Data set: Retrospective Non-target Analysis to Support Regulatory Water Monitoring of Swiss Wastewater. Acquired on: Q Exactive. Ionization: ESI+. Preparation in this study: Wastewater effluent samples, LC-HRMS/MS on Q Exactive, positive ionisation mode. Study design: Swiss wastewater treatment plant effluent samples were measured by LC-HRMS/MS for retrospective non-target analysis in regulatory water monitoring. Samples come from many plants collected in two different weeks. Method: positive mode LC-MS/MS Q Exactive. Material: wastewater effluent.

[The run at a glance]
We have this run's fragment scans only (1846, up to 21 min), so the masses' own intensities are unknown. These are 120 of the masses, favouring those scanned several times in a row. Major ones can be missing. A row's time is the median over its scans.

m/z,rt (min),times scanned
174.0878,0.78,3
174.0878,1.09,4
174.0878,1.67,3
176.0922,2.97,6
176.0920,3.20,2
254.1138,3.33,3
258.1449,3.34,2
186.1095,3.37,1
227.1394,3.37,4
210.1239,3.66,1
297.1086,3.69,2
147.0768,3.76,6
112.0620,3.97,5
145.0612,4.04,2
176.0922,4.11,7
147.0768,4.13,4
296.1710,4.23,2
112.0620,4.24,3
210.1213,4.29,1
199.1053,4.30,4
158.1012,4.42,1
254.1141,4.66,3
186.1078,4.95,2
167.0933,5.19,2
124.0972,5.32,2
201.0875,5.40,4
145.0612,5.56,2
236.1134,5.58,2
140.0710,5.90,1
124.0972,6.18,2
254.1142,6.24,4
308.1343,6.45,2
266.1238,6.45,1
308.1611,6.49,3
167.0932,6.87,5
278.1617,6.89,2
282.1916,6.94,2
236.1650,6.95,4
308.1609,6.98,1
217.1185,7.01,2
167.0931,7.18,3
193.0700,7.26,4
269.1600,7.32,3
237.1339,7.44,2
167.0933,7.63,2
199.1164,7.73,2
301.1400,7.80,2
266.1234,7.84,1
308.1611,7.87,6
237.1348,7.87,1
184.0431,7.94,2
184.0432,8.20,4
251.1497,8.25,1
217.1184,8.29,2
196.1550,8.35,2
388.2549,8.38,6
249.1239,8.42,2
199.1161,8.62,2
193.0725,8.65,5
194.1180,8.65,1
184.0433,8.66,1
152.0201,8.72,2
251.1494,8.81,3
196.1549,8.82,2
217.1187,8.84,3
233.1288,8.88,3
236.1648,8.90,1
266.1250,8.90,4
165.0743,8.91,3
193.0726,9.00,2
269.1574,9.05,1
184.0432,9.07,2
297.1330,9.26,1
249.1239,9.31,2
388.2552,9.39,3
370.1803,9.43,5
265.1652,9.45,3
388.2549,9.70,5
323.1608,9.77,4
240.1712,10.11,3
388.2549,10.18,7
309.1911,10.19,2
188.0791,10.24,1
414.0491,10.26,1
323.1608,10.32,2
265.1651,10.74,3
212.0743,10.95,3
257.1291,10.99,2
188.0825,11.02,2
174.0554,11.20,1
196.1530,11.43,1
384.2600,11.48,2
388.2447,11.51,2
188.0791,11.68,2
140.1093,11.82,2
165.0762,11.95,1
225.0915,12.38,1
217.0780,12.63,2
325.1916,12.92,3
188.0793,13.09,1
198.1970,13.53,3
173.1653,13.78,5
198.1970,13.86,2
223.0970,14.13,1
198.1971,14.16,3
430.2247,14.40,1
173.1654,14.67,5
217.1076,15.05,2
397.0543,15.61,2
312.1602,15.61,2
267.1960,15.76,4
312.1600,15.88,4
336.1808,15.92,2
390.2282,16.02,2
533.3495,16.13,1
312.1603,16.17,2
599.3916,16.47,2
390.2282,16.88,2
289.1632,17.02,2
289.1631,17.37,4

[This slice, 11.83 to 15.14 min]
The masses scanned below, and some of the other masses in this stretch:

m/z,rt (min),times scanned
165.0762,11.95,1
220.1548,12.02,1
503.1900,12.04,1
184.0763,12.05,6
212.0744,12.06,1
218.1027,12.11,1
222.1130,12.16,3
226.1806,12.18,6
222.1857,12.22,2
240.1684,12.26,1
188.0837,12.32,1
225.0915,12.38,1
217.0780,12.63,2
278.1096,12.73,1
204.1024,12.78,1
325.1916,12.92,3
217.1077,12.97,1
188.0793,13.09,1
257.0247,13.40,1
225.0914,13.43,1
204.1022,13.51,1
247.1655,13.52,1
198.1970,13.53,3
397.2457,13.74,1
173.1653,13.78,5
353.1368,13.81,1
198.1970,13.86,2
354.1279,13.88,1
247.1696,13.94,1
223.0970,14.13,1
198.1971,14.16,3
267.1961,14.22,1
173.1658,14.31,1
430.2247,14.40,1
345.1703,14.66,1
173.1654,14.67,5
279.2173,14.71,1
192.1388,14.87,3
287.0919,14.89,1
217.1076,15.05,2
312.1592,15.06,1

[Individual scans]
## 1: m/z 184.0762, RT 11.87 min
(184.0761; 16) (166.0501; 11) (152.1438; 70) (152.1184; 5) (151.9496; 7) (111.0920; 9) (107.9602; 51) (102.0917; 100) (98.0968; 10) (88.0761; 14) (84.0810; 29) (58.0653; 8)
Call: Fragments with one fitting formula: 111.0920 C6H11N2+, 88.0761 C4H10NO+, 58.0653 C3H8N+.

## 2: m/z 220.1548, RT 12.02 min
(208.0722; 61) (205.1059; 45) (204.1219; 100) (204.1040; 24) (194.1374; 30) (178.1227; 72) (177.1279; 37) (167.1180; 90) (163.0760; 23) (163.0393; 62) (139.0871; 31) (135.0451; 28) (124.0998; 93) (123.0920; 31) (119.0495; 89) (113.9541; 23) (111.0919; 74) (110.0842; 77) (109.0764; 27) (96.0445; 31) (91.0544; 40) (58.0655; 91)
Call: Tentative composition C10H22NO4+. A better scan would help confirm this. Much of the strong signal is not assigned to this ion.

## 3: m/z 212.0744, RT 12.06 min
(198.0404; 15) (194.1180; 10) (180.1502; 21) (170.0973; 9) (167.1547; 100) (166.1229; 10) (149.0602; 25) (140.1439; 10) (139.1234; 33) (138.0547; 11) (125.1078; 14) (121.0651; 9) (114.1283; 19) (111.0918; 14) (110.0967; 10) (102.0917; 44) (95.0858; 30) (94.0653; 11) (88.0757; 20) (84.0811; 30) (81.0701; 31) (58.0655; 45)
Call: Fragments with one fitting formula: 121.0651 C8H9O+, 110.0967 C7H12N+, 95.0858 C7H11+, 94.0653 C6H8N+, 88.0757 C4H10NO+, 84.0811 C5H10N+, 81.0701 C6H9+, 58.0655 C3H8N+.

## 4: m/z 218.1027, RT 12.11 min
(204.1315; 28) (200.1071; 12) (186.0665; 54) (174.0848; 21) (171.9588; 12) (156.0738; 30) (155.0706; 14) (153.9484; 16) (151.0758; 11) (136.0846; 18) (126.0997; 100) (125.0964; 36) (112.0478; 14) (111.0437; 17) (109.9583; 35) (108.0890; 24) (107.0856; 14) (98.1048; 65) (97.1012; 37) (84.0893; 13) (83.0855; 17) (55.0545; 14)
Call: Fragments with one fitting formula: 155.0706 C8H11O3+, 151.0758 C9H11O2+, 83.0855 C6H11+, 55.0545 C4H7+.

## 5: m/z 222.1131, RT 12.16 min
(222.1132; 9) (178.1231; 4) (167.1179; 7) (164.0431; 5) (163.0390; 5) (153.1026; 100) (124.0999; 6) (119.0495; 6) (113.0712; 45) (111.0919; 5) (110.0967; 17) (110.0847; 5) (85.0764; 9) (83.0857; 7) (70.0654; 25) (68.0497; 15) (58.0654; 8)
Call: Tentative composition C12H16NO3+. This spectrum alone may not be enough to confirm it. Much of the strong signal is not assigned to this ion.

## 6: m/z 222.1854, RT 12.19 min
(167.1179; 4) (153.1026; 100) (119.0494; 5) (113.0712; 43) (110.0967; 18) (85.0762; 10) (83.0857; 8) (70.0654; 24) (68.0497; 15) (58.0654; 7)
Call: C14H24NO+; most likely C14H23NO as [M+H]+. No structure assigned. Much of the strong signal is not assigned to this ion.

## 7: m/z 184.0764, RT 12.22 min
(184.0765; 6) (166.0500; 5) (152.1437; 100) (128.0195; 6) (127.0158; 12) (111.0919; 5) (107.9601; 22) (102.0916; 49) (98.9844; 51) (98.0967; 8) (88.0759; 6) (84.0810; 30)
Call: Fragments with one fitting formula: 88.0759 C4H10NO+.

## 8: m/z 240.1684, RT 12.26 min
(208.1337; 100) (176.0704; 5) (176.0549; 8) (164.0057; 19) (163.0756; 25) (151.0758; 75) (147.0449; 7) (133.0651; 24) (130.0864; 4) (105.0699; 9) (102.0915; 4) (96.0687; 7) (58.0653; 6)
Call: Fragments with one fitting formula: 58.0653 C3H8N+.

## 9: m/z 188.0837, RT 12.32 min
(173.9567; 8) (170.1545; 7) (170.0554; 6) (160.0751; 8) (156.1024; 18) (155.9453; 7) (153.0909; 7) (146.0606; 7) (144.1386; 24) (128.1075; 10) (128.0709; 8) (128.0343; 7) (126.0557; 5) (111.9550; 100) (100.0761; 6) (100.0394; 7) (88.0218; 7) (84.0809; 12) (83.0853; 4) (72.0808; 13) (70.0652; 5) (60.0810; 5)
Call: Fragments with one fitting formula: 128.1075 C7H14NO+, 100.0761 C5H10NO+, 84.0809 C5H10N+, 72.0808 C4H10N+, 70.0652 C4H8N+, 60.0810 C3H10N+.

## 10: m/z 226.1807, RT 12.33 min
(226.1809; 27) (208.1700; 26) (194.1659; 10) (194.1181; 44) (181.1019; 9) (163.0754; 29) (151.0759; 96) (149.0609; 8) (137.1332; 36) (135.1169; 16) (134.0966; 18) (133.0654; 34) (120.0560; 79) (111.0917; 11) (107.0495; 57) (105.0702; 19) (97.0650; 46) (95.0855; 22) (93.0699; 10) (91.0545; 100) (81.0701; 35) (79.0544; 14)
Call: Composition C13H24NO2+; not identified further. A better scan would help confirm this. Estimated probability 0.97.
Assigned peaks: m/z 79.0544 C6H7+ loss of C7H17NO2; m/z 81.0701 C6H9+ loss of C7H15NO2; m/z 91.0545 C7H7+; m/z 93.0699 C7H9+ loss of C6H15NO2; m/z 95.0855 C7H11+ loss of C6H13NO2; m/z 97.0650 C6H9O+ loss of C7H15NO; m/z 105.0702 C8H9+; m/z 107.0495 C7H7O+; m/z 135.1169 C10H15+ loss of C3H9NO2; m/z 137.1332 C10H17+ loss of C3H7NO2; m/z 208.1700 C13H22NO+ loss of H2O; m/z 226.1809 C13H24NO2+ precursor

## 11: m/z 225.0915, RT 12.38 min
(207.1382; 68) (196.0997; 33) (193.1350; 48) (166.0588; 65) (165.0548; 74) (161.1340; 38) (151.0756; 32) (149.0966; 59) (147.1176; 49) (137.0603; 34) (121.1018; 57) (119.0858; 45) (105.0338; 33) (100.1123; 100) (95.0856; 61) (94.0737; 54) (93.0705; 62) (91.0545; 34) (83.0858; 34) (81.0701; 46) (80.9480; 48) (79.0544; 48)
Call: Fragments with one fitting formula: 149.0966 C10H13O+, 147.1176 C11H15+, 119.0858 C9H11+, 100.1123 C6H14N+, 93.0705 C7H9+, 91.0545 C7H7+, 83.0858 C6H11+, 79.0544 C6H7+.

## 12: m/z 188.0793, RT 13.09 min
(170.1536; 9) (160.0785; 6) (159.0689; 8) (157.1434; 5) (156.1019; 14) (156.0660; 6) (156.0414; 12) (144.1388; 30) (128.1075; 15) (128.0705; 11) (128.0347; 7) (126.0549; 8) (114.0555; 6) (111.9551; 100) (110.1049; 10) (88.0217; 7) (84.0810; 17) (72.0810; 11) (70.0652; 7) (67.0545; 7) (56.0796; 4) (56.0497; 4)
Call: Fragments with one fitting formula: 156.0660 C7H10NO3+, 128.0347 C5H6NO3+, 126.0549 C6H8NO2+, 114.0555 C5H8NO2+, 84.0810 C5H10N+, 72.0810 C4H10N+, 70.0652 C4H8N+, 67.0545 C5H7+.

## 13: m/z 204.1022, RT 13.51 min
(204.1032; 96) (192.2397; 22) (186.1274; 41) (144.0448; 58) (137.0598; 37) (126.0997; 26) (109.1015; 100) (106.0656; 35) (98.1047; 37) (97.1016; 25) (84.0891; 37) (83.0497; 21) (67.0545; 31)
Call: Composition C12H14NO2+; not identified further.

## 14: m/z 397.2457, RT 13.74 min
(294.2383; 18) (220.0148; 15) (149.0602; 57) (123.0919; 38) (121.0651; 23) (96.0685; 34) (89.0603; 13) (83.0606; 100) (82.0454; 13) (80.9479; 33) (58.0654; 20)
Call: Candidate ion formulas, none certain: C19H33N4O5+, score 0.62. Top candidate: [M+H]+ of C19H32N4O5. If C19H33N4O5+: peaks explained: 149.0602 C9H9O2+, 123.0919 C7H11N2+, 121.0651 C8H9O+, 83.0606 C4H7N2+, 58.0654 C3H8N+.

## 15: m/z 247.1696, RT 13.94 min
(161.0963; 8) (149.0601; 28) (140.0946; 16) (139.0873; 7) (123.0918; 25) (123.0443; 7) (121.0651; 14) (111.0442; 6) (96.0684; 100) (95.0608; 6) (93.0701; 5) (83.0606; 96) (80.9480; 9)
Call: Fragments with one fitting formula: 161.0963 C11H13O+, 123.0443 C7H7O2+, 121.0651 C8H9O+, 111.0442 C6H7O2+, 83.0606 C4H7N2+.

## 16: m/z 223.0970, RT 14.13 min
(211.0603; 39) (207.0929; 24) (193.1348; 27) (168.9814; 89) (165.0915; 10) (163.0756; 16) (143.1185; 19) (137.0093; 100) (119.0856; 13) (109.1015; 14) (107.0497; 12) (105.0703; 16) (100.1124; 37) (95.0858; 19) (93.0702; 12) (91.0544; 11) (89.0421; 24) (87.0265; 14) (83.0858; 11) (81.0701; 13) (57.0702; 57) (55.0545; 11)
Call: Tentative composition C12H15O4+. Much of the strong signal is not assigned to this ion.

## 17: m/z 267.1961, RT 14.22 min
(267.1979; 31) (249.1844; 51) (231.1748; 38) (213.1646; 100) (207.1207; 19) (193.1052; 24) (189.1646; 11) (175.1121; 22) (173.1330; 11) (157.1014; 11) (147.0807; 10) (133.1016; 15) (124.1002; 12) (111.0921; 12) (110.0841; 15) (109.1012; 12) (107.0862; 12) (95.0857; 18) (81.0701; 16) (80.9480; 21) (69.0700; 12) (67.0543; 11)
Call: C16H27O3+; most likely C16H26O3 as [M+H]+. No structure assigned. Estimated probability 0.88.
Assigned peaks: m/z 67.0543 C5H7+; m/z 69.0700 C5H9+ loss of C11H18O3; m/z 81.0701 C6H9+ loss of C10H18O3; m/z 95.0857 C7H11+ loss of C9H16O3; m/z 107.0862 C8H11+ loss of C8H16O3; m/z 109.1012 C8H13+ loss of C8H14O3; m/z 133.1016 C10H13+ loss of C6H14O3; m/z 173.1330 C13H17+; m/z 189.1646 C14H21+ loss of C2H6O3; m/z 213.1646 C16H21+ loss of 3 H2O; m/z 231.1748 C16H23O+ loss of 2 H2O; m/z 267.1979 C16H27O3+ precursor

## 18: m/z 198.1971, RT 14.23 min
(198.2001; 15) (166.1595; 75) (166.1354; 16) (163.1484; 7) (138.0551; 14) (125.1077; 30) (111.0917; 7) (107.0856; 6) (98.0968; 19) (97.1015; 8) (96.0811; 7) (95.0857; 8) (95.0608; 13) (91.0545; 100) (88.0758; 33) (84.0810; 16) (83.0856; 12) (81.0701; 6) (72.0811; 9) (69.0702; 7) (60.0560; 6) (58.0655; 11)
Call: C11H24N3+; most likely C11H23N3 as [M+H]+. No structure assigned. Estimated probability 0.71.
Assigned peaks: m/z 58.0655 C3H8N+ loss of C8H16N2; m/z 69.0702 C5H9+ loss of C6H15N3; m/z 72.0811 C4H10N+ loss of C7H14N2; m/z 81.0701 C6H9+ loss of C5H15N3; m/z 83.0856 C6H11+ loss of C5H13N3; m/z 84.0810 C5H10N+ loss of C6H14N2; m/z 91.0545 C7H7+; m/z 95.0608 C5H7N2+; m/z 95.0857 C7H11+ loss of C4H13N3; m/z 96.0811 C6H10N+ loss of C5H14N2; m/z 97.1015 C7H13+ loss of C4H11N3; m/z 98.0968 C6H12N+ loss of C5H12N2; m/z 107.0856 C8H11+; m/z 111.0917 C6H11N2+ loss of C5H13N; m/z 125.1077 C7H13N2+ loss of C4H11N

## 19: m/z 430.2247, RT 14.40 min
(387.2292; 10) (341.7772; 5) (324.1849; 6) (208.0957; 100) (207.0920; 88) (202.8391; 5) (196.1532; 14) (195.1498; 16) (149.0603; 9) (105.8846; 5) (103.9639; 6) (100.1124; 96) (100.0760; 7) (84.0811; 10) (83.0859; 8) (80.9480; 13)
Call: Fragments with one fitting formula: 100.1124 C6H14N+, 100.0760 C5H10NO+, 84.0811 C5H10N+, 83.0859 C6H11+.

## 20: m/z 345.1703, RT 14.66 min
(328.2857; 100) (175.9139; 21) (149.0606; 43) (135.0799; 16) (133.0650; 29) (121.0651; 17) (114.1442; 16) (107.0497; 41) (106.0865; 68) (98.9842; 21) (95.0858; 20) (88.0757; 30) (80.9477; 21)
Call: Fragments with one fitting formula: 133.0650 C9H9O+, 121.0651 C8H9O+, 107.0497 C7H7O+, 106.0865 C4H12NO2+, 95.0858 C7H11+, 88.0757 C4H10NO+.

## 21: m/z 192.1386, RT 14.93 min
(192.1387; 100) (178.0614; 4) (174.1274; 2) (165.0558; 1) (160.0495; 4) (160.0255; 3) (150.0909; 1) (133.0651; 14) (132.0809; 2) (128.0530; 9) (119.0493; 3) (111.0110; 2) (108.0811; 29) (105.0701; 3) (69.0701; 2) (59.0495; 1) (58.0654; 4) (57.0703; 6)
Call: C12H18NO+; most likely C12H17NO as [M+H]+. No structure assigned. Estimated probability 0.87.
Assigned peaks: m/z 57.0703 C4H9+ loss of C8H9NO; m/z 58.0654 C3H8N+ loss of C9H10O; m/z 59.0495 C3H7O+ loss of C9H11N; m/z 69.0701 C5H9+ loss of C7H9NO; m/z 105.0701 C8H9+ loss of C4H9NO; m/z 108.0811 C7H10N+ loss of C5H8O; m/z 119.0493 C8H7O+ loss of C4H11N; m/z 132.0809 C9H10N+ loss of C3H8O; m/z 133.0651 C9H9O+ loss of C3H9N; m/z 150.0909 C9H12NO+ loss of C3H6; m/z 174.1274 C12H16N+ loss of H2O; m/z 192.1387 C12H18NO+ precursor

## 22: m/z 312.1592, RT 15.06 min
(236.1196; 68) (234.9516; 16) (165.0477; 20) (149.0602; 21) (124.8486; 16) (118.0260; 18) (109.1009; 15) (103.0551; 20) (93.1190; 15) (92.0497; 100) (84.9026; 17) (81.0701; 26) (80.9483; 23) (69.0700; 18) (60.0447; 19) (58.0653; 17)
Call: Tentative composition C19H22NO3+. A better scan would help confirm this. Estimated probability 0.62.
Assigned peaks: m/z 58.0653 C3H8N+; m/z 60.0447 C2H6NO+; m/z 69.0700 C5H9+; m/z 81.0701 C6H9+; m/z 92.0497 C6H6N+; m/z 103.0551 C8H7+; m/z 109.1009 C8H13+; m/z 149.0602 C9H9O2+ loss of C10H13NO; m/z 236.1196 C17H16O+•

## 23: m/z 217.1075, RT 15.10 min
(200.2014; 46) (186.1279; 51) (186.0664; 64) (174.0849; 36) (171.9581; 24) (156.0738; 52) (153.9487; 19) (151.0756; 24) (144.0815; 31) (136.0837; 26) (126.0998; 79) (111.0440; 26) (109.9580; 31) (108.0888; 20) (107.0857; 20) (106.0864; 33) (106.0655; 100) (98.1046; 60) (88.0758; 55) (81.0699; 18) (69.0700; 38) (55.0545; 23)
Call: Precursor loses CH5N to 186.0664, C6H10O5 to 55.0545. Fragments with one fitting formula: 144.0815 C10H10N+, 111.0440 C6H7O2+, 107.0857 C8H11+, 106.0864 C4H12NO2+, 106.0655 C7H8N+, 88.0758 C4H10NO+, 81.0699 C6H9+, 69.0700 C5H9+, 55.0545 C4H7+.

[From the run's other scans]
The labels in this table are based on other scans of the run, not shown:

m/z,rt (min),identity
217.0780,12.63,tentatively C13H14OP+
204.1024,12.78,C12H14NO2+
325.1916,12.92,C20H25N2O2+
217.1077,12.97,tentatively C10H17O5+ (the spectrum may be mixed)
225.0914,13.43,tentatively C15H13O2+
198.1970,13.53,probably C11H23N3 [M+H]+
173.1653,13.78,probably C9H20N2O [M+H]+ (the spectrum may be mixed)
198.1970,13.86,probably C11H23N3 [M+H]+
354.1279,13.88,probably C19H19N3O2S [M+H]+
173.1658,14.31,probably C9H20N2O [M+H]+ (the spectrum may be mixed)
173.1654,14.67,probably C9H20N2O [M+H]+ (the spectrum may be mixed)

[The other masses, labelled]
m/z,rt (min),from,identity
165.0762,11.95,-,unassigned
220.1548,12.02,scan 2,tentatively C10H22NO4+ (the spectrum may be mixed)
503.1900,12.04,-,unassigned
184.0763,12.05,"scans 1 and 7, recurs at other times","unassigned (perhaps background, or a peak's tail)"
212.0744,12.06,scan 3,unassigned
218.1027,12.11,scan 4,unassigned
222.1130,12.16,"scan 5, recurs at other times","tentatively C12H16NO3+ (the spectrum may be mixed) (perhaps background, or a peak's tail)"
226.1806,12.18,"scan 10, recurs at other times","probably C13H24NO2+ (perhaps background, or a peak's tail)"
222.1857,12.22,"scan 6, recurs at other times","probably C14H23NO [M+H]+ (the spectrum may be mixed) (perhaps background, or a peak's tail)"
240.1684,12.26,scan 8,unassigned
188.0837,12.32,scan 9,unassigned
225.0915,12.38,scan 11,unassigned
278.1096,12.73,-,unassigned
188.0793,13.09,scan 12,unassigned
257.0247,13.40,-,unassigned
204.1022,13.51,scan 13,probably C12H14NO2+
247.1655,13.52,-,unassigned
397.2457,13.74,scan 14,unassigned
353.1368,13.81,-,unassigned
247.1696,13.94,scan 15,unassigned
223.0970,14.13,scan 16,tentatively C12H15O4+ (the spectrum may be mixed)
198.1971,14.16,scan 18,probably C11H23N3 [M+H]+
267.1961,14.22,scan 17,probably C16H26O3 [M+H]+
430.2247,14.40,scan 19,unassigned
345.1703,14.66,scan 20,unassigned
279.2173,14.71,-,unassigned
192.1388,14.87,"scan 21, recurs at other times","probably C12H17NO [M+H]+ (perhaps background, or a peak's tail)"
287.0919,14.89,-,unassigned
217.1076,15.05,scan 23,unassigned
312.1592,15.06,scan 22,tentatively C19H22NO3+